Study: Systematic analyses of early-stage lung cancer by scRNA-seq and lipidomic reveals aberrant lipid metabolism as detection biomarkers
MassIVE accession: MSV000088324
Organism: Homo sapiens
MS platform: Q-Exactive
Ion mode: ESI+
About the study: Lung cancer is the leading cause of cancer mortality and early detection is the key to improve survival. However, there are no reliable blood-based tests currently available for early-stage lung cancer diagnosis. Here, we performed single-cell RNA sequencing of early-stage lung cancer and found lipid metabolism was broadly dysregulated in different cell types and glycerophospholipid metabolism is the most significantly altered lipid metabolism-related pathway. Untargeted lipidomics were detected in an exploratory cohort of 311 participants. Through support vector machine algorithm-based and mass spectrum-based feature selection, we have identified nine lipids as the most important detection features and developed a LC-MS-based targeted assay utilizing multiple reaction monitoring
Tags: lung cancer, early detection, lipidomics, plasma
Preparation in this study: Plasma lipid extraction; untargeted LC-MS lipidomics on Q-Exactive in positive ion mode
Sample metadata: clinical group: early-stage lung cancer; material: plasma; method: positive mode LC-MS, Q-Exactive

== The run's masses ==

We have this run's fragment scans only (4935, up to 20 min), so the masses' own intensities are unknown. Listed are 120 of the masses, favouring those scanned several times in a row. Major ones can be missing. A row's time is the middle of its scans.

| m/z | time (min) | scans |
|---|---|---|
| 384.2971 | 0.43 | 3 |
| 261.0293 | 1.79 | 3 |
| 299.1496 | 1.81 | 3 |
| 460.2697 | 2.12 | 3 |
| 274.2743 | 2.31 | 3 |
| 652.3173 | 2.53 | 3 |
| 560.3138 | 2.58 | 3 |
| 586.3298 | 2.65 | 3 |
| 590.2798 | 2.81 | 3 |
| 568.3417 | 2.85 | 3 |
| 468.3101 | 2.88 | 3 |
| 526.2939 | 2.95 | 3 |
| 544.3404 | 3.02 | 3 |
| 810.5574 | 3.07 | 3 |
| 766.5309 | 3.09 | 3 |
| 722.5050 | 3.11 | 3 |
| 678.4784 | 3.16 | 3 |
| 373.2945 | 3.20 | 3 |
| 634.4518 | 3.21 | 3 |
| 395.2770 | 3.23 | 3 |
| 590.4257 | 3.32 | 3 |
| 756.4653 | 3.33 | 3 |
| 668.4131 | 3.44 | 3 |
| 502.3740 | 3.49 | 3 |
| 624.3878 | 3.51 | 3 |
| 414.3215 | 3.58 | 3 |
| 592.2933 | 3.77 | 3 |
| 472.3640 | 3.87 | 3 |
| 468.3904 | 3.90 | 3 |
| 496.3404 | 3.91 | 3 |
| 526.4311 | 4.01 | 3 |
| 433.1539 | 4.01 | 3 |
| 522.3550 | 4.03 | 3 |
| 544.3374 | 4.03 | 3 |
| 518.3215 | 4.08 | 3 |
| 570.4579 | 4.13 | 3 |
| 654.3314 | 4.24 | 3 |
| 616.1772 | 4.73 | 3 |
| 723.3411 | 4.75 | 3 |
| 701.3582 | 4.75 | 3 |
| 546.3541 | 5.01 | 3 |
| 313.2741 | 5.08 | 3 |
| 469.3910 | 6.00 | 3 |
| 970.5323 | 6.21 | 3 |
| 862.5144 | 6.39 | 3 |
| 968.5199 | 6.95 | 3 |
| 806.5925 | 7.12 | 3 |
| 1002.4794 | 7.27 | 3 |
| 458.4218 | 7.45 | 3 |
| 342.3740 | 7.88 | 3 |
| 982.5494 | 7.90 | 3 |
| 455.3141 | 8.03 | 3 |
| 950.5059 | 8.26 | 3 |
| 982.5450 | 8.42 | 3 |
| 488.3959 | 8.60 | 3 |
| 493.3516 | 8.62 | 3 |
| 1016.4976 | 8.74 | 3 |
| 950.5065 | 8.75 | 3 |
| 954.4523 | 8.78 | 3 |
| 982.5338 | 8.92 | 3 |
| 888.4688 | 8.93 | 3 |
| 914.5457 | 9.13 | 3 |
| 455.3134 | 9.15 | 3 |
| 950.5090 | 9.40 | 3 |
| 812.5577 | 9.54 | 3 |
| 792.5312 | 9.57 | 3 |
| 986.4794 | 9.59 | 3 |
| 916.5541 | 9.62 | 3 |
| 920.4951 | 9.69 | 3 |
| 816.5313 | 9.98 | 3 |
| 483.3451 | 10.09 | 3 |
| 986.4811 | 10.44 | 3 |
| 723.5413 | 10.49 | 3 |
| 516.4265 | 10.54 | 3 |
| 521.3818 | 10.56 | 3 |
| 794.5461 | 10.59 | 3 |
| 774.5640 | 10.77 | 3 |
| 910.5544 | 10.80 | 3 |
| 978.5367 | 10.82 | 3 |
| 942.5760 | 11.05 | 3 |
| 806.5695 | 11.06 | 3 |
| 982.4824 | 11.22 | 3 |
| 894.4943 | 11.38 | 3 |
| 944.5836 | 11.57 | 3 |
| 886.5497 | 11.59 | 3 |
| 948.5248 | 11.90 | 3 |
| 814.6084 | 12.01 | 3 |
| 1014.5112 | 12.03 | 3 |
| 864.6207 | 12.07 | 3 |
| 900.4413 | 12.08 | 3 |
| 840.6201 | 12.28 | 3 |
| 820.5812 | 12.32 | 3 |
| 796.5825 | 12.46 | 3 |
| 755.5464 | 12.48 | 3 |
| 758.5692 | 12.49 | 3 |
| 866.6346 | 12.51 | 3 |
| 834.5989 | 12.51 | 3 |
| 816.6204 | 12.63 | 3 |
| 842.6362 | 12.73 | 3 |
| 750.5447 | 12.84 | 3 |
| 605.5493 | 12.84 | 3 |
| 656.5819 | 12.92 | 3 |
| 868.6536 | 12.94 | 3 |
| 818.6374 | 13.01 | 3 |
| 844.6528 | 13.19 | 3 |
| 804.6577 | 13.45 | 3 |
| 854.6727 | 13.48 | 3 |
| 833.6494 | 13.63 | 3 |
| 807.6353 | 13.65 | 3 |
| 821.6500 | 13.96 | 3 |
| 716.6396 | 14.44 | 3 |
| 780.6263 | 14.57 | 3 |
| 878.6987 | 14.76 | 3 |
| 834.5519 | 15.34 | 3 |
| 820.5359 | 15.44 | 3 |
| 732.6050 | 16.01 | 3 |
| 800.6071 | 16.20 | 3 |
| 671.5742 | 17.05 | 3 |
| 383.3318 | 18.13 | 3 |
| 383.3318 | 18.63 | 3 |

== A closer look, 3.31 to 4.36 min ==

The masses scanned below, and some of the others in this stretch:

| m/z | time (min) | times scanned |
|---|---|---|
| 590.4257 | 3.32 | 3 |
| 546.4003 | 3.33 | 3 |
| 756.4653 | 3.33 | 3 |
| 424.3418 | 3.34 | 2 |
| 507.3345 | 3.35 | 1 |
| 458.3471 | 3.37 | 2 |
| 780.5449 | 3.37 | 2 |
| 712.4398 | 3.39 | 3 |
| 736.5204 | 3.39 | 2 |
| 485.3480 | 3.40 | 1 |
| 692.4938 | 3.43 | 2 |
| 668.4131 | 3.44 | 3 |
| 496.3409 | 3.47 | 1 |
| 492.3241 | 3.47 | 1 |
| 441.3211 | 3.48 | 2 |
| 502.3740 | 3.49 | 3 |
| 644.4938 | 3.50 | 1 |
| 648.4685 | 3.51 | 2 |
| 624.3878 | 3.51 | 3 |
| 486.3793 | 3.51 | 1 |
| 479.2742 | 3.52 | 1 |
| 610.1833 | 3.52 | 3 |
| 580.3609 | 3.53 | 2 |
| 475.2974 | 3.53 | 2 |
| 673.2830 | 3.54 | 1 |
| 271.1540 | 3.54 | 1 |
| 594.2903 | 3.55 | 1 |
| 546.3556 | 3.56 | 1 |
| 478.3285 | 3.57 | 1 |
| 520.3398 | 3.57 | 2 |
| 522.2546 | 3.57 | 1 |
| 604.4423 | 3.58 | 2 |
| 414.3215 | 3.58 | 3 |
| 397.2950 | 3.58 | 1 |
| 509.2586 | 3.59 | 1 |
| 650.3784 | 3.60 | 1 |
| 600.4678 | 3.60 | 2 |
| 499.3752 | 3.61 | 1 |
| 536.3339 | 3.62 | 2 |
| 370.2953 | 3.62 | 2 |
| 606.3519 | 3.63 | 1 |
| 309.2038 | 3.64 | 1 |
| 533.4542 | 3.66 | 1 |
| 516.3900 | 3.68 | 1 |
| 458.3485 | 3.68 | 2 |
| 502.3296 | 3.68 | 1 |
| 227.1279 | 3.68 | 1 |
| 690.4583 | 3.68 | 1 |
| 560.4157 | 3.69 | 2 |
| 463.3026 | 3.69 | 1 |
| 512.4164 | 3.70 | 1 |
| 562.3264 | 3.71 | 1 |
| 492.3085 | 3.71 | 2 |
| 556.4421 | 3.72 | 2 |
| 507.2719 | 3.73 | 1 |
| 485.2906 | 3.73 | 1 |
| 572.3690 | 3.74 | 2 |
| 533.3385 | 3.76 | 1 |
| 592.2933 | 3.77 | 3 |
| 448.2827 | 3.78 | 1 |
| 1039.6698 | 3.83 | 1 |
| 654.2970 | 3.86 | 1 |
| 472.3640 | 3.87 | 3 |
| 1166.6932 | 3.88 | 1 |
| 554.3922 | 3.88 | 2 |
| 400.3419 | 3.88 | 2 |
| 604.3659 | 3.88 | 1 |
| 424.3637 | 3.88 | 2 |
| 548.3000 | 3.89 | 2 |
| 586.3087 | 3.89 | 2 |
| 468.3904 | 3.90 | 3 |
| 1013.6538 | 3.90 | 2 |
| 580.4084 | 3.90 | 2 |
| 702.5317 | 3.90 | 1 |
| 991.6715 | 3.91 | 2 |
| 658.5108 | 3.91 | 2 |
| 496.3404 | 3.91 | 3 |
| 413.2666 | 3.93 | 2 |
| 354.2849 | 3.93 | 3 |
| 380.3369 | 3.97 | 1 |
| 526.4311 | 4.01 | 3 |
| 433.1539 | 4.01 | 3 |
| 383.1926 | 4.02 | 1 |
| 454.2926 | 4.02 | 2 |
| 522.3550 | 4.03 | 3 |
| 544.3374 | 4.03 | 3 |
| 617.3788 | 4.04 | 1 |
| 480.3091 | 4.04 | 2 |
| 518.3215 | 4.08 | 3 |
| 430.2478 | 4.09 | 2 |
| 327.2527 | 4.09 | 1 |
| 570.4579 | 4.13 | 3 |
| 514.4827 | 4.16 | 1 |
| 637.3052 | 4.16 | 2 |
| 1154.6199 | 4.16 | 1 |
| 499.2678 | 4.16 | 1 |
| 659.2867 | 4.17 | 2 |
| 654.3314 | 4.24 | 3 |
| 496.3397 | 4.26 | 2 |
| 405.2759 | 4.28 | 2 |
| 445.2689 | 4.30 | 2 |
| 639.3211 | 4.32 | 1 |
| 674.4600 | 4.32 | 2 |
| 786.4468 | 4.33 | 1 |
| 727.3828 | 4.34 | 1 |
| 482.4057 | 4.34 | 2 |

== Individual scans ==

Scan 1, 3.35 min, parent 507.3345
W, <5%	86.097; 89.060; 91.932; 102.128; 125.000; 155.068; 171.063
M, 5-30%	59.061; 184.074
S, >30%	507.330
Small ions: 102.128 C6H16N+, 89.060 C4H9O2+, 86.097 C5H12N+, 59.061 C2H7N2+.

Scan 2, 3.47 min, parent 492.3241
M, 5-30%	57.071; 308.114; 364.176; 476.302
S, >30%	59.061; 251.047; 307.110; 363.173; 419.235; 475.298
Tentatively bis(2,4-ditert-butylphenyl) hydrogen phosphate, CC(C)(C)c1ccc(OP(=O)(O)Oc2ccc(C(C)(C)C)cc2C(C)(C)C)c(C(C)(C)C)c1 (C28H43O4P, [M+NH4]+). (p = 0.63). Class: Organic phosphoric acids and derivatives.
Peak assignments: 57.071 = C4H9+; 251.047 = C12H12O4P+; 307.110 = C16H20O4P+; 363.173 = C20H28O4P+; 419.235 = C24H36O4P+ (loss of C4H11N); 475.298 = C28H44O4P+ (loss of NH3)
Candidates for C28H43O4P [M+NH4]+, with the chance of each: bis(2,4-ditert-butylphenyl) hydrogen phosphate, CC(C)(C)c1ccc(OP(=O)(O)Oc2ccc(C(C)(C)C)cc2C(C)(C)C)c(C(C)(C)C)c1 (0.63); bis(2,6-ditert-butylphenyl) hydrogen phosphate, CC(C)(C)c1cccc(C(C)(C)C)c1OP(=O)(O)Oc1c(C(C)(C)C)cccc1C(C)(C)C (0.04); bis(3,5-ditert-butylphenyl) hydrogen phosphate, CC(C)(C)c1cc(OP(=O)(O)Oc2cc(C(C)(C)C)cc(C(C)(C)C)c2)cc(C(C)(C)C)c1 (0.03); none of these (0.30)

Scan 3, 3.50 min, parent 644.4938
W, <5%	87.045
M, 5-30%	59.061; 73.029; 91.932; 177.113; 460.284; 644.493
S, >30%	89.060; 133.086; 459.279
Ion C32H70NO11+, likely [M+NH4]+ of C32H66O11; structure open. (p = 0.87).
Peak assignments: 73.029 = C3H5O2+; 87.045 = C4H7O2+; 89.060 = C4H9O2+; 133.086 = C6H13O3+; 177.113 = C8H17O4+; 644.493 = C32H70NO11+ (precursor)
Candidates for C32H66O11 [M+NH4]+, with the chance of each: CCCCCCCCCCCCOCCOCCOCCOCCOCCOCCOCCOCCOCCOCCO (0.37); CC(C)CC(C)CC(CC(C)C)OCCOCCOCCOCCOCCOCCOCCOCCOCCOCCO (0.06); CCCCCCCCCCC(C)OCCOCCOCCOCCOCCOCCOCCOCCOCCOCCO (in silico) (0.04); none of these (0.53)

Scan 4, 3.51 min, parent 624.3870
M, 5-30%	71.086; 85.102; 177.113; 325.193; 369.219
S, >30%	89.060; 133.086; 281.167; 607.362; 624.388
Precursor loses NH3 to 607.362. Small ions: 89.060 C4H9O2+, 85.102 C6H13+, 71.086 C5H11+. Often a marker: 89.060 (polyethylene glycol unit); isomers are possible. Tentative formulas, best first: C30H59NO10P+, score 0.46.

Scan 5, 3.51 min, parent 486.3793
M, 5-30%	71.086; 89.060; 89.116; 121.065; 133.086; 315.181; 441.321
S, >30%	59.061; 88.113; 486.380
Tentative composition C27H52NO6+. (p = 0.58).
Peak assignments: 71.086 = C5H11+; 121.065 = C8H9O+; 315.181 = C16H27O6+; 441.321 = C25H45O6+ (loss of C2H7N); 486.380 = C27H52NO6+ (precursor)

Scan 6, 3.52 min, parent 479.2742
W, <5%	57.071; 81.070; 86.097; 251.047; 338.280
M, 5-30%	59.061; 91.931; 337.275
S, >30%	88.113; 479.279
Small ions: 88.113 C5H14N+, 86.097 C5H12N+, 81.070 C6H9+, 59.061 C2H7N2+, 57.071 C4H9+. Tentative formulas, best first: C25H39N2O7+, score 0.14.

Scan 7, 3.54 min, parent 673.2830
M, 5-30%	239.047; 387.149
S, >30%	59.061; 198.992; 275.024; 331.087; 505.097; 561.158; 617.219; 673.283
Small ions: 59.061 C2H7N2+.

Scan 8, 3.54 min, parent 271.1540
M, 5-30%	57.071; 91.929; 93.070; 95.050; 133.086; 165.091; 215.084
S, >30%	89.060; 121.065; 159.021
Tentatively 2-[2-[2-(2-phenoxyethoxy)ethoxy]ethoxy]ethanol, OCCOCCOCCOCCOc1ccccc1 (C14H22O5, [M+H]+). (p = 0.69).
Peak assignments: 57.071 = C4H9+; 89.060 = C4H9O2+; 93.070 = C7H9+; 95.050 = C6H7O+; 121.065 = C8H9O+; 133.086 = C6H13O3+; 165.091 = C10H13O2+
Candidates for C14H22O5 [M+H]+, with the chance of each: 2-[2-[2-(2-phenoxyethoxy)ethoxy]ethoxy]ethanol, OCCOCCOCCOCCOc1ccccc1 (0.69); none of these (0.31)

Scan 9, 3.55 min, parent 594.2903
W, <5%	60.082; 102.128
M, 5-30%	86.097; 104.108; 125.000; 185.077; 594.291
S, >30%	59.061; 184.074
Small ions: 104.108 C5H14NO+, 86.097 C5H12N+, 59.061 C2H7N2+. Often a marker: 104.108 (choline); isomers are possible.

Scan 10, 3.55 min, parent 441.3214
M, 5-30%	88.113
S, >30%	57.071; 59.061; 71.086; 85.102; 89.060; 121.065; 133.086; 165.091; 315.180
[M+H]+ of C25H44O6; a weak lead is CCCCCCC(C)(C)c1ccc(OCCOCCOCCOCCOCCO)cc1 or something close to it. (p = 0.51).
Peak assignments: 57.071 = C4H9+; 71.086 = C5H11+; 85.102 = C6H13+; 121.065 = C8H9O+; 165.091 = C10H13O2+; 315.180 = C16H27O6+
Candidates for C25H44O6 [M+H]+, with the chance of each: CCCCCCC(C)(C)c1ccc(OCCOCCOCCOCCOCCO)cc1 (0.19); CCCCCCCCCc1ccc(OCCOCCOCCOCCOCCO)cc1 (0.13); none of these (0.68)

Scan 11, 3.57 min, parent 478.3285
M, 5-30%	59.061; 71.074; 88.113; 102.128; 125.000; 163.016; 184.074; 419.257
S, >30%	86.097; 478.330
Likely the lipid LPC 16:0 (C24H50NO7P, [M+H-H2O]+). (p = 0.80).
Peak assignments: 86.097 = C5H12N+; 88.113 = C5H14N+; 102.128 = C6H16N+; 125.000 = C2H6O4P+; 163.016 = C5H8O4P+; 184.074 = C5H15NO4P+; 419.257 = C21H40O6P+ (loss of C3H9N); 478.330 = C24H49NO6P+ (precursor)

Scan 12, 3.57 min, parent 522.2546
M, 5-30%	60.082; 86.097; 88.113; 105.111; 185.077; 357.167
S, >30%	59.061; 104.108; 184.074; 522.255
Small ions: 104.108 C5H14NO+, 88.113 C5H14N+, 86.097 C5H12N+, 60.082 C3H10N+, 59.061 C2H7N2+. Often a marker: 104.108 (choline); isomers are possible.

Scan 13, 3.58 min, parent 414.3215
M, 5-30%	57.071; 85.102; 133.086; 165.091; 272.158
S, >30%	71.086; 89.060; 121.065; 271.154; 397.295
Ion C23H44NO5+, likely [M+NH4]+ of C23H40O5; structure open. (p = 0.97).
Peak assignments: 57.071 = C4H9+; 71.086 = C5H11+; 85.102 = C6H13+; 121.065 = C8H9O+; 165.091 = C10H13O2+; 271.154 = C14H23O5+; 397.295 = C23H41O5+ (loss of NH3)

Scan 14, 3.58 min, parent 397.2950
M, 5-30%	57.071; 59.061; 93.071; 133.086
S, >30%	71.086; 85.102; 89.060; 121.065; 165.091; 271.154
Comes out with scan 13, and together they fit one molecule, C23H40O5, as [M+NH4]+ there and [M+H]+ here. So this ion is probably C23H41O5+.
Peak assignments: 57.071 = C4H9+; 71.086 = C5H11+; 85.102 = C6H13+; 93.071 = C7H9+; 121.065 = C8H9O+; 165.091 = C10H13O2+; 271.154 = C14H23O5+
Candidates for C23H40O5 [M+H]+, with the chance of each: CCCCCCC(C)(C)c1ccc(OCCOCCOCCOCCO)cc1 (0.08); nonoxynol 4, CCCCCCCCCc1ccc(OCCOCCOCCOCCO)cc1 (0.07); none of these (0.85)

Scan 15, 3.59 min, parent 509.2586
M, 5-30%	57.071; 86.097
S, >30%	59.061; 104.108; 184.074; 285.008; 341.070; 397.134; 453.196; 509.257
Precursor loses C4H8 to 453.196. Small ions: 104.108 C5H14NO+, 86.097 C5H12N+, 59.061 C2H7N2+, 57.071 C4H9+. Often a marker: 104.108 (choline); isomers are possible.

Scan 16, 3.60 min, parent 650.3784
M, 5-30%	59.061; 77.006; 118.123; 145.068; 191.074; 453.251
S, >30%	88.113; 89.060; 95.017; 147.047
Small ions: 118.123 C6H16NO+, 89.060 C4H9O2+, 88.113 C5H14N+, 59.061 C2H7N2+. Often a marker: 89.060 (polyethylene glycol unit); isomers are possible.

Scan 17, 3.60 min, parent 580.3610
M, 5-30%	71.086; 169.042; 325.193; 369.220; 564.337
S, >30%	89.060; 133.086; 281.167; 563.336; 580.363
Tentative composition C29H55ClNO8+. (p = 0.64).
Peak assignments: 71.086 = C5H11+; 169.042 = C9H10ClO+; 281.167 = C17H26ClO+; 563.336 = C29H52ClO8+ (loss of NH3); 580.363 = C29H55ClNO8+ (precursor)
Candidates for C29H51ClO8 [M+NH4]+, with the chance of each: CCCCCCCCCc1ccc(OCCOCCOCCOCCOCCOCCOCCO)c(Cl)c1 (in silico) (0.18); none of these (0.82)

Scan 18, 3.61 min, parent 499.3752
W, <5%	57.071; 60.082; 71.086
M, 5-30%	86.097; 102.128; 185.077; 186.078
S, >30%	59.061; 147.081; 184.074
Small ions: 102.128 C6H16N+, 86.097 C5H12N+, 59.061 C2H7N2+.

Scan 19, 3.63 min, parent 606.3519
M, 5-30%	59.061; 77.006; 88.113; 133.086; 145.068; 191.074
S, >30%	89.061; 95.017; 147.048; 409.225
Small ions: 89.061 C4H9O2+, 88.113 C5H14N+, 59.061 C2H7N2+. Often a marker: 89.061 (polyethylene glycol unit); isomers are possible.

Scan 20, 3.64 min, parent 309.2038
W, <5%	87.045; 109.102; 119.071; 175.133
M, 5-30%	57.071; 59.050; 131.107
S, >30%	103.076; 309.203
Tentatively 2,2,4-Trimethyl-1,3-pentadienol diisobutyrate, CC(C)C(=O)OCC(C)(C)C(OC(=O)C(C)C)C(C)C (C16H30O4, [M+Na]+). Another ion of the same compound would help confirm this. (p = 0.53).
Peak assignments: 57.071 = C4H9+; 59.050 = C3H7O+; 103.076 = C5H11O2+; 109.102 = C8H13+; 119.071 = C5H11O3+; 131.107 = C7H15O2+; 175.133 = C9H19O3+; 309.203 = C16H30NaO4+ (precursor)

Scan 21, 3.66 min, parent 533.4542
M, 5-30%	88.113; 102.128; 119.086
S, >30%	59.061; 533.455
Composition C32H62NaO4+; not identified further. Another ion of the same compound would help confirm this. Some main peaks are unassigned, so the spectrum may be mixed.

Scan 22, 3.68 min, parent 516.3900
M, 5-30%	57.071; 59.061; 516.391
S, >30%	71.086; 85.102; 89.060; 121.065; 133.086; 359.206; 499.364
[M+NH4]+ of C28H50O7; a weak lead is CCCCCCCCCCc1ccc(OCCOCCOCCOCCOCCOCCO)cc1 or something close to it. (p = 0.52).
Peak assignments: 57.071 = C4H9+; 71.086 = C5H11+; 85.102 = C6H13+; 121.065 = C8H9O+; 359.206 = C18H31O7+; 499.364 = C28H51O7+ (loss of NH3); 516.391 = C28H54NO7+ (precursor)
Candidates for C28H50O7 [M+NH4]+, with the chance of each: CCCCCCCCCCc1ccc(OCCOCCOCCOCCOCCOCCO)cc1 (0.19); CCCCCCCC(C)(C)c1ccc(OCCOCCOCCOCCOCCOCCO)cc1 (in silico) (0.03); none of these (0.78)

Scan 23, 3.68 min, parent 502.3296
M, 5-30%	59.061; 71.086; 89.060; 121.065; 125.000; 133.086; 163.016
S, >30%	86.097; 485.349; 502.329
Tentative composition C26H49NO6P+. (p = 0.72).
Peak assignments: 71.086 = C5H11+; 86.097 = C5H12N+; 121.065 = C8H9O+; 125.000 = C2H6O4P+; 163.016 = C5H8O4P+; 502.329 = C26H49NO6P+ (precursor)

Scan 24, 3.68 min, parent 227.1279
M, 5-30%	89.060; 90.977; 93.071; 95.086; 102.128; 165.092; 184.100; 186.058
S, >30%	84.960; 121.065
Tentatively 2-[2-(2-phenoxyethoxy)ethoxy]ethanol, OCCOCCOCCOc1ccccc1 (C12H18O4, [M+H]+). (p = 0.55).
Peak assignments: 89.060 = C4H9O2+; 93.071 = C7H9+; 95.086 = C7H11+; 121.065 = C8H9O+; 165.092 = C10H13O2+ (loss of C2H6O2)
Candidates for C12H18O4 [M+H]+, with the chance of each: 2-[2-(2-phenoxyethoxy)ethoxy]ethanol, OCCOCCOCCOc1ccccc1 (0.55); none of these (0.45)

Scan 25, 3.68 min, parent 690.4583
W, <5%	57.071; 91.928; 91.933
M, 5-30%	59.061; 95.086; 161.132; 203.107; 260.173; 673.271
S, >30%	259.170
Small ions: 95.086 C7H11+, 59.061 C2H7N2+.

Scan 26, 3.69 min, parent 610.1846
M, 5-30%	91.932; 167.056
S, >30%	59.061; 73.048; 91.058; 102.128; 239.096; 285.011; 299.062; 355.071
Likely siloxane background ion. (p = 0.95)

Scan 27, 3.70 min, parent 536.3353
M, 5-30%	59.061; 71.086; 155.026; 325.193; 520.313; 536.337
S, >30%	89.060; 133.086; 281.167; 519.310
Precursor loses NH3 to 519.310. Small ions: 89.060 C4H9O2+, 71.086 C5H11+, 59.061 C2H7N2+. Often a marker: 89.060 (polyethylene glycol unit); isomers are possible.

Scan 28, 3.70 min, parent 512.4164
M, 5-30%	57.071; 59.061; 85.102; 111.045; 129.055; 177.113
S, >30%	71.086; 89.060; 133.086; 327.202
[M+NH4]+ of C26H54O8; a weak lead is Dodecylheptaglycol, CCCCCCCCCCCCOCCOCCOCCOCCOCCOCCOCCO or something close to it. (p = 0.66).
Peak assignments: 57.071 = C4H9+; 71.086 = C5H11+; 85.102 = C6H13+; 89.060 = C4H9O2+; 111.045 = C6H7O2+; 129.055 = C6H9O3+; 133.086 = C6H13O3+; 177.113 = C8H17O4+; 327.202 = C14H31O8+

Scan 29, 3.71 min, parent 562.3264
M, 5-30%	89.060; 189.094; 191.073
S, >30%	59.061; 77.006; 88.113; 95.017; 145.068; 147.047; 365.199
Small ions: 89.060 C4H9O2+, 88.113 C5H14N+, 59.061 C2H7N2+. Often a marker: 89.060 (polyethylene glycol unit); isomers are possible.

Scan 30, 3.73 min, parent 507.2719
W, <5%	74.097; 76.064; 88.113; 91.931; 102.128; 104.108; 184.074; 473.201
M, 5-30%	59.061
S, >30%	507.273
Tentative composition C29H40NaO6+. Another ion of the same compound would help confirm this.

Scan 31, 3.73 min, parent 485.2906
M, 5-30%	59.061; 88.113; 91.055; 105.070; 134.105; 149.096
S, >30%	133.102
Likely CCCc1ccc(C2OC(C(O)CO)C3OC(c4ccc(CCC)cc4)OC(CCC)C3O2)cc1 (C29H40O6, [M+H]+). (p = 0.72).
Peak assignments: 91.055 = C7H7+ benzyl/tropylium; 105.070 = C8H9+; 133.102 = C10H13+; 149.096 = C10H13O+
Candidates for C29H40O6 [M+H]+, with the chance of each: CCCc1ccc(C2OC(C(O)CO)C3OC(c4ccc(CCC)cc4)OC(CCC)C3O2)cc1 (0.72); none of these (0.28)

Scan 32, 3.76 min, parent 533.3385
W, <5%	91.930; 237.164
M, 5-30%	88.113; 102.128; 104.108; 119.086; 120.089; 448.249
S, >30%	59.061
Small ions: 119.086 C9H11+, 104.108 C5H14NO+, 102.128 C6H16N+, 88.113 C5H14N+, 59.061 C2H7N2+. Tentative formulas, best first: C33H45N2O4+, score 0.15.

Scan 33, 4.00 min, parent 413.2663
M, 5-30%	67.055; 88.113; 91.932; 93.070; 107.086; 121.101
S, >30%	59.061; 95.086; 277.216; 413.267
Tentative composition C19H42O7P+. May be an in-source fragment. (p = 0.85).
Peak assignments: 67.055 = C5H7+; 93.070 = C7H9+; 95.086 = C7H11+; 107.086 = C8H11+; 121.101 = C9H13+; 277.216 = C18H29O2+; 413.267 = C19H42O7P+ (precursor)

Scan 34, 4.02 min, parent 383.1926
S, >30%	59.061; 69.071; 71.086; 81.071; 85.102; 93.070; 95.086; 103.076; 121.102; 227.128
Small ions: 121.102 C9H13+, 95.086 C7H11+, 93.070 C7H9+, 85.102 C6H13+, 81.071 C6H9+, 71.086 C5H11+, 69.071 C5H9+, 59.061 C2H7N2+.

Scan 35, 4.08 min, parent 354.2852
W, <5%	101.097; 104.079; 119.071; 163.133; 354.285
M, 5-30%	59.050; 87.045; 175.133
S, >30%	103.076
Ion C17H40NO6+, likely [M+NH4]+ of C17H36O6; structure open. (p = 0.95). Class: Organooxygen compounds.
Peak assignments: 59.050 = C3H7O+; 87.045 = C4H7O2+; 103.076 = C5H11O2+; 175.133 = C9H19O3+; 354.285 = C17H40NO6+ (precursor)
Candidates for C17H36O6 [M+NH4]+, with the chance of each: CCCCOCCOCCOCOCCOCCOCCCC (0.42); none of these (0.58)

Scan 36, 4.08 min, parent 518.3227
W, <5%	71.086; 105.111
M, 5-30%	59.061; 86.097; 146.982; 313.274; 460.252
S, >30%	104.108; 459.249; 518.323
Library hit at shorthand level: LPC 16:0 | C24H50NO7P | [M+Na]+. Branching and the place of the chain on the backbone are not determined.
Peak assignments: 71.086 = C5H11+; 86.097 = C5H12N+; 104.108 = C5H14NO+; 146.982 = C2H5NaO4P+; 313.274 = C19H37O3+; 459.249 = C21H41NaO7P+ (loss of C3H9N); 518.323 = C24H50NNaO7P+ (precursor)

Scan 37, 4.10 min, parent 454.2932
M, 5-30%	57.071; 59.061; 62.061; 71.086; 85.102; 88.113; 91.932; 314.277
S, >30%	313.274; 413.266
lysophosphatidylethanolamine; LPE 16:0; C21H44NO7P; [M+H]+. Branching and the place of the chain on the backbone are not determined.
Peak assignments: 57.071 = C4H9+; 62.061 = C2H8NO+; 71.086 = C5H11+; 85.102 = C6H13+; 88.113 = C5H14N+; 313.274 = C19H37O3+; 413.266 = C19H42O7P+ (loss of C2H3N)

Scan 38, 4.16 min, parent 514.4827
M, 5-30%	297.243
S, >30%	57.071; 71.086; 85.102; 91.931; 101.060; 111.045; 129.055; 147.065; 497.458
Ion C31H64NO4+, likely [M+NH4]+ of C31H60O4; structure open. (p = 0.98).
Peak assignments: 57.071 = C4H9+; 71.086 = C5H11+; 85.102 = C6H13+; 101.060 = C5H9O2+; 111.045 = C6H7O2+; 129.055 = C6H9O3+; 147.065 = C6H11O4+; 497.458 = C31H61O4+ (loss of NH3)
Candidates for C31H60O4 [M+NH4]+, with the chance of each: 1-O-dodecyl 6-O-tridecyl hexanedioate, CCCCCCCCCCCCCOC(=O)CCCCC(=O)OCCCCCCCCCCCC (0.11); CC(C)CCCCCCCCCCOC(=O)CCCCC(=O)OCCCCCCCCCC(C)C (in silico) (0.04); none of these (0.85)

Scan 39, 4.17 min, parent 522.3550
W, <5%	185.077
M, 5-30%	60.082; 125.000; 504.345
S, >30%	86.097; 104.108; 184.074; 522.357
Lipid: LPC 18:1 (C26H52NO7P, [M+H]+).
Peak assignments: 60.082 = C3H10N+; 86.097 = C5H12N+; 104.108 = C5H14NO+; 125.000 = C2H6O4P+; 184.074 = C5H15NO4P+; 504.345 = C26H51NO6P+ (loss of H2O); 522.357 = C26H53NO7P+ (precursor)

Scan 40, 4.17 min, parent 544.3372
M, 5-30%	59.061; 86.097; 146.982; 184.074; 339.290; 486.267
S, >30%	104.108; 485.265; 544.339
Appears at about the same time as scan 39, and together they fit one molecule, C26H52NO7P, as [M+H]+ there and [M+Na]+ here. Lipid LPC 18:1 (C26H52NO7P, [M+Na]+), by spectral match. The chain is known only by its carbons and double bonds.
Peak assignments: 86.097 = C5H12N+; 104.108 = C5H14NO+; 146.982 = C2H5NaO4P+; 485.265 = C23H43NaO7P+ (loss of C3H9N); 544.339 = C26H52NNaO7P+ (precursor)

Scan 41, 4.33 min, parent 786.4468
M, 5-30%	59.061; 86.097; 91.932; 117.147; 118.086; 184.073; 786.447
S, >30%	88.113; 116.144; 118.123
Small ions: 118.123 C6H16NO+, 118.086 C5H12NO2+, 116.144 C7H18N+, 88.113 C5H14N+, 86.097 C5H12N+, 59.061 C2H7N2+.

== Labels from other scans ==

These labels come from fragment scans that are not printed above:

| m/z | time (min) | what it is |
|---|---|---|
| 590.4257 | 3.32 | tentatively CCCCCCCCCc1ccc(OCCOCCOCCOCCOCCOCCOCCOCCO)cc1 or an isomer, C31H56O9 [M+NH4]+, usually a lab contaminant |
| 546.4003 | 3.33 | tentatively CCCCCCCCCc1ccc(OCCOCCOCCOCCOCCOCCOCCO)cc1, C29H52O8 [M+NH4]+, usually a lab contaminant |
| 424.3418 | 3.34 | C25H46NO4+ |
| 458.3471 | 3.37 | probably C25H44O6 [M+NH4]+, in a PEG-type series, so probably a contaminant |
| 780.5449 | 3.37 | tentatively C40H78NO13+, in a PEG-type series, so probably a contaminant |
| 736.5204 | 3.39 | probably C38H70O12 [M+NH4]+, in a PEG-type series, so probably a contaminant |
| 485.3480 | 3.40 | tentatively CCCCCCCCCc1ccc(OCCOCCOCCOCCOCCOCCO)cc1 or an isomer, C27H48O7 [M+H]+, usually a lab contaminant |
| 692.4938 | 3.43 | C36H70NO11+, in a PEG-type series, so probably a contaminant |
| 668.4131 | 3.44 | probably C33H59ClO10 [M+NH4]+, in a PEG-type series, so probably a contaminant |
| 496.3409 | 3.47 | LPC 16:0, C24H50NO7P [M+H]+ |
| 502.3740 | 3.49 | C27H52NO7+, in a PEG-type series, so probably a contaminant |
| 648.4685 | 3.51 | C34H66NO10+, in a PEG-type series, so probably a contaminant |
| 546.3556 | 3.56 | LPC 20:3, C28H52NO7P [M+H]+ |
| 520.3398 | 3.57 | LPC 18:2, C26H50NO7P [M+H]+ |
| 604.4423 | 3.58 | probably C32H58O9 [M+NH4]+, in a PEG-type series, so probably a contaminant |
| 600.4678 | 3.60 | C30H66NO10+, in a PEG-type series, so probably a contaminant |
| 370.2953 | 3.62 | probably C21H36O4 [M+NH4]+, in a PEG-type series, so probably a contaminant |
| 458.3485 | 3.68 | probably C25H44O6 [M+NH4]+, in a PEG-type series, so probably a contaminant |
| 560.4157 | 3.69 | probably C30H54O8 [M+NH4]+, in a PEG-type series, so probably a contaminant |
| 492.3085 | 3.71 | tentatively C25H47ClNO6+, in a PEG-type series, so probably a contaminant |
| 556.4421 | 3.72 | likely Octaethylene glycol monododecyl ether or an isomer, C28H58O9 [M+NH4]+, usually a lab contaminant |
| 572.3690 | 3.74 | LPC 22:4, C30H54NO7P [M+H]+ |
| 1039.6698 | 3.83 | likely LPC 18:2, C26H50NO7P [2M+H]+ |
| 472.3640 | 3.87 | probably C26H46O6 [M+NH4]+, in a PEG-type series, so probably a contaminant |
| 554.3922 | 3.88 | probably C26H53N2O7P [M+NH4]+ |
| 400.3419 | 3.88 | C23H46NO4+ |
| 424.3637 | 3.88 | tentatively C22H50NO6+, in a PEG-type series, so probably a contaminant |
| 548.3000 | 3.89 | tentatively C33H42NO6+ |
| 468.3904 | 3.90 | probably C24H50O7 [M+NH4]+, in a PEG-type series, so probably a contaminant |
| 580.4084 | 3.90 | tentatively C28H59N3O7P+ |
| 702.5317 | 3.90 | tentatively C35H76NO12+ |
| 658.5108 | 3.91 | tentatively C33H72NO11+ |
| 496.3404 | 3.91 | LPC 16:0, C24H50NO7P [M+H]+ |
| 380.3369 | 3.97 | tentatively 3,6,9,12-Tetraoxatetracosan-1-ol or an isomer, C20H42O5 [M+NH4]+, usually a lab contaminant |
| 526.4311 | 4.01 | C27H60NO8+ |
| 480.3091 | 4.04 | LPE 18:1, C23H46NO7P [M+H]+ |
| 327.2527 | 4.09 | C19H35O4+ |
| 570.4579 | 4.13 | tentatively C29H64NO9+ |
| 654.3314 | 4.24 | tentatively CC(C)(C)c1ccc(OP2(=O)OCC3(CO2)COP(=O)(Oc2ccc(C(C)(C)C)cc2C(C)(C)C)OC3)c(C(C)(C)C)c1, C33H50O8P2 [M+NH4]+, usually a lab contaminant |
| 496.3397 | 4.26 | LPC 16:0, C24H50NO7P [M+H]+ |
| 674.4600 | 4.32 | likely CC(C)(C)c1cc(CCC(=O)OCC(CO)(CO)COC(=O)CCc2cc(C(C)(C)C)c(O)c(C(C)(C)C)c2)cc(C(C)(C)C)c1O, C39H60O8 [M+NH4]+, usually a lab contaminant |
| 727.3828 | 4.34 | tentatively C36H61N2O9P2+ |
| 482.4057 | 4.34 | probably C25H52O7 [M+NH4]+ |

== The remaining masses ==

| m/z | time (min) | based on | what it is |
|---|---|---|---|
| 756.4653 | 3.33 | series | probably an ethoxylated polymer, in a series 44.026 Da apart in neutral mass |
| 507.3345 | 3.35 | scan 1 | unknown |
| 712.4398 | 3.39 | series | probably an ethoxylated polymer, in a series 44.026 Da apart in neutral mass |
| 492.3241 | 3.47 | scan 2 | tentatively bis(2,4-ditert-butylphenyl) hydrogen phosphate, C28H43O4P [M+NH4]+, usually a lab contaminant |
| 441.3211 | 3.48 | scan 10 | tentatively CCCCCCC(C)(C)c1ccc(OCCOCCOCCOCCOCCO)cc1 or an isomer, C25H44O6 [M+H]+, usually a lab contaminant |
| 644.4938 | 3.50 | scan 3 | probably C32H66O11 [M+NH4]+, in a PEG-type series, so probably a contaminant |
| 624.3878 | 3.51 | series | probably an ethoxylated polymer, in a series 44.026 Da apart in neutral mass |
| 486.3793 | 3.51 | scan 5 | tentatively C27H52NO6+ |
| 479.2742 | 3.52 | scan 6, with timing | probably [M+K]+ of the molecule that gives 441.3211 (tentatively CCCCCCC(C)(C)c1ccc(OCCOCCOCCOCCOCCO)cc1 or an isomer), usually a lab contaminant |
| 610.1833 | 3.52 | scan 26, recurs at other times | probably a siloxane background ion (perhaps background, or a peak's tail) |
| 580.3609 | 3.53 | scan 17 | tentatively C29H55ClNO8+, in a PEG-type series, so probably a contaminant |
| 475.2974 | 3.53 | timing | probably [M+H]+ of the molecule that gives 492.3241 (C28H43O4P), usually a lab contaminant |
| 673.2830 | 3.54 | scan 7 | unknown |
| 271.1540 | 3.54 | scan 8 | tentatively 2-[2-[2-(2-phenoxyethoxy)ethoxy]ethoxy]ethanol, C14H22O5 [M+H]+, usually a lab contaminant |
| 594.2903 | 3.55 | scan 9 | unknown |
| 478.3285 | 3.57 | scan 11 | likely LPC 16:0, C24H50NO7P [M+H-H2O]+ |
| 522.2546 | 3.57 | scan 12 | unknown |
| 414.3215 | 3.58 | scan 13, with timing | probably [M+NH4]+ of the molecule that gives 397.2950 (C23H40O5) |
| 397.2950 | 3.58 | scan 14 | probably C23H40O5 [M+H]+ |
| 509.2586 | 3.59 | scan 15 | unknown |
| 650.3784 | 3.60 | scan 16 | unknown |
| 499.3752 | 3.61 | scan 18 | unknown |
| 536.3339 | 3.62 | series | probably an ethoxylated polymer, in a series 44.026 Da apart in neutral mass |
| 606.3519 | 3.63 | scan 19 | unknown |
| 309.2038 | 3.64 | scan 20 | tentatively 2,2,4-Trimethyl-1,3-pentadienol diisobutyrate, C16H30O4 [M+Na]+, usually a lab contaminant |
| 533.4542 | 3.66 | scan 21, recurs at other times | probably C32H62NaO4+ (the spectrum may be mixed) (perhaps background, or a peak's tail) |
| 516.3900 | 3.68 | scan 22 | tentatively CCCCCCCCCCc1ccc(OCCOCCOCCOCCOCCOCCO)cc1 or an isomer, C28H50O7 [M+NH4]+, usually a lab contaminant |
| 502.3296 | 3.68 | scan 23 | tentatively C26H49NO6P+ |
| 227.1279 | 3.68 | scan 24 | tentatively 2-[2-(2-phenoxyethoxy)ethoxy]ethanol, C12H18O4 [M+H]+, usually a lab contaminant |
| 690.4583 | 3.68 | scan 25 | unknown |
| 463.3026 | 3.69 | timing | probably [M+Na]+ of the molecule that gives 458.3485 (C25H44O6), in a PEG-type series, so probably a contaminant |
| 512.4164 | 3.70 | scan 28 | tentatively Dodecylheptaglycol or an isomer, C26H54O8 [M+NH4]+, usually a lab contaminant |
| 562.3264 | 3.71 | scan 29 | unknown |
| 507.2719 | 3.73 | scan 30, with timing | probably [M+Na]+ of the molecule that gives 485.2906 (C29H40O6) |
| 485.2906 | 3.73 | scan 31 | likely CCCc1ccc(C2OC(C(O)CO)C3OC(c4ccc(CCC)cc4)OC(CCC)C3O2)cc1, C29H40O6 [M+H]+ |
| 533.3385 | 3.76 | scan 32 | unknown |
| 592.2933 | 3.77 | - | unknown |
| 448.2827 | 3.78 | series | probably an ethoxylated polymer, in a series 44.026 Da apart in neutral mass |
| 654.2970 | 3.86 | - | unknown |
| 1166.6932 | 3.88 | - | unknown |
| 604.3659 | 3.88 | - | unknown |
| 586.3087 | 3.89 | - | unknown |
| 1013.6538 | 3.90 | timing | probably [2M+Na]+ of the molecule that gives 496.3404 (LPC 16:0) |
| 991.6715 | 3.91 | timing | probably [2M+H]+ of the molecule that gives 496.3404 (LPC 16:0) |
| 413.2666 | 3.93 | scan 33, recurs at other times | tentatively C19H42O7P+ (perhaps background, or a peak's tail) |
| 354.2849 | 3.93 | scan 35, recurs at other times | probably C17H36O6 [M+NH4]+ (perhaps background, or a peak's tail) |
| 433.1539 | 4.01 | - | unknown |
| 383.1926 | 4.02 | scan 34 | unknown |
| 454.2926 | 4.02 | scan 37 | LPE 16:0, C21H44NO7P [M+H]+ |
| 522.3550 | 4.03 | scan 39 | LPC 18:1, C26H52NO7P [M+H]+ |
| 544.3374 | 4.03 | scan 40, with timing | probably [M+Na]+ of the molecule that gives 522.3550 (LPC 18:1) |
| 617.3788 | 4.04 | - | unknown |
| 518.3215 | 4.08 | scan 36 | putatively LPC 16:0, C24H50NO7P [M+Na]+ |
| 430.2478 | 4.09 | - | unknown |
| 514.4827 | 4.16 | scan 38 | probably C31H60O4 [M+NH4]+ |
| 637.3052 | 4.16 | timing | probably [M+H]+ of the molecule that gives 654.3314 (C33H50O8P2), usually a lab contaminant |
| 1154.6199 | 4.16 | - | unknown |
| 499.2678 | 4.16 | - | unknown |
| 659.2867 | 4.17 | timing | probably [M+Na]+ of the molecule that gives 654.3314 (C33H50O8P2), usually a lab contaminant |
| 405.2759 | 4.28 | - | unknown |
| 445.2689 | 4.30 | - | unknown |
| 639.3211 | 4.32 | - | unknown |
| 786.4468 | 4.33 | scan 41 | unknown |

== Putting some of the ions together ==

- At 3.47 min, 2 masses probably come from one molecule, tentatively bis(2,4-ditert-butylphenyl) hydrogen phosphate (C28H43O4P), usually a lab contaminant: 492.3241 [M+NH4]+ and 475.2974 [M+H]+.
- At 3.48 min, 2 masses probably come from one molecule, tentatively CCCCCCC(C)(C)c1ccc(OCCOCCOCCOCCOCCO)cc1 or an isomer (C25H44O6), usually a lab contaminant: 441.3211 [M+H]+ and 479.2742 [M+K]+.
- At 3.58 min, 2 masses probably come from one molecule, C23H40O5: 397.2950 [M+H]+ and 414.3215 [M+NH4]+.
- At 3.68 min, 2 masses probably come from one molecule, C25H44O6, in a PEG-type series, so probably a contaminant: 458.3485 [M+NH4]+ and 463.3026 [M+Na]+.
- At 3.73 min, 2 masses probably come from one molecule, likely CCCc1ccc(C2OC(C(O)CO)C3OC(c4ccc(CCC)cc4)OC(CCC)C3O2)cc1 (C29H40O6): 485.2906 [M+H]+ and 507.2719 [M+Na]+.
- At 3.91 min, 3 masses probably come from one molecule, LPC 16:0 (C24H50NO7P): 496.3404 [M+H]+, 991.6715 [2M+H]+ and 1013.6538 [2M+Na]+.
- At 4.03 min, 2 masses probably come from one molecule, LPC 18:1 (C26H52NO7P): 522.3550 [M+H]+ and 544.3374 [M+Na]+.
- At 4.24 min, 3 masses probably come from one molecule, tentatively CC(C)(C)c1ccc(OP2(=O)OCC3(CO2)COP(=O)(Oc2ccc(C(C)(C)C)cc2C(C)(C)C)OC3)c(C(C)(C)C)c1 (C33H50O8P2), usually a lab contaminant: 654.3314 [M+NH4]+, 637.3052 [M+H]+ and 659.2867 [M+Na]+.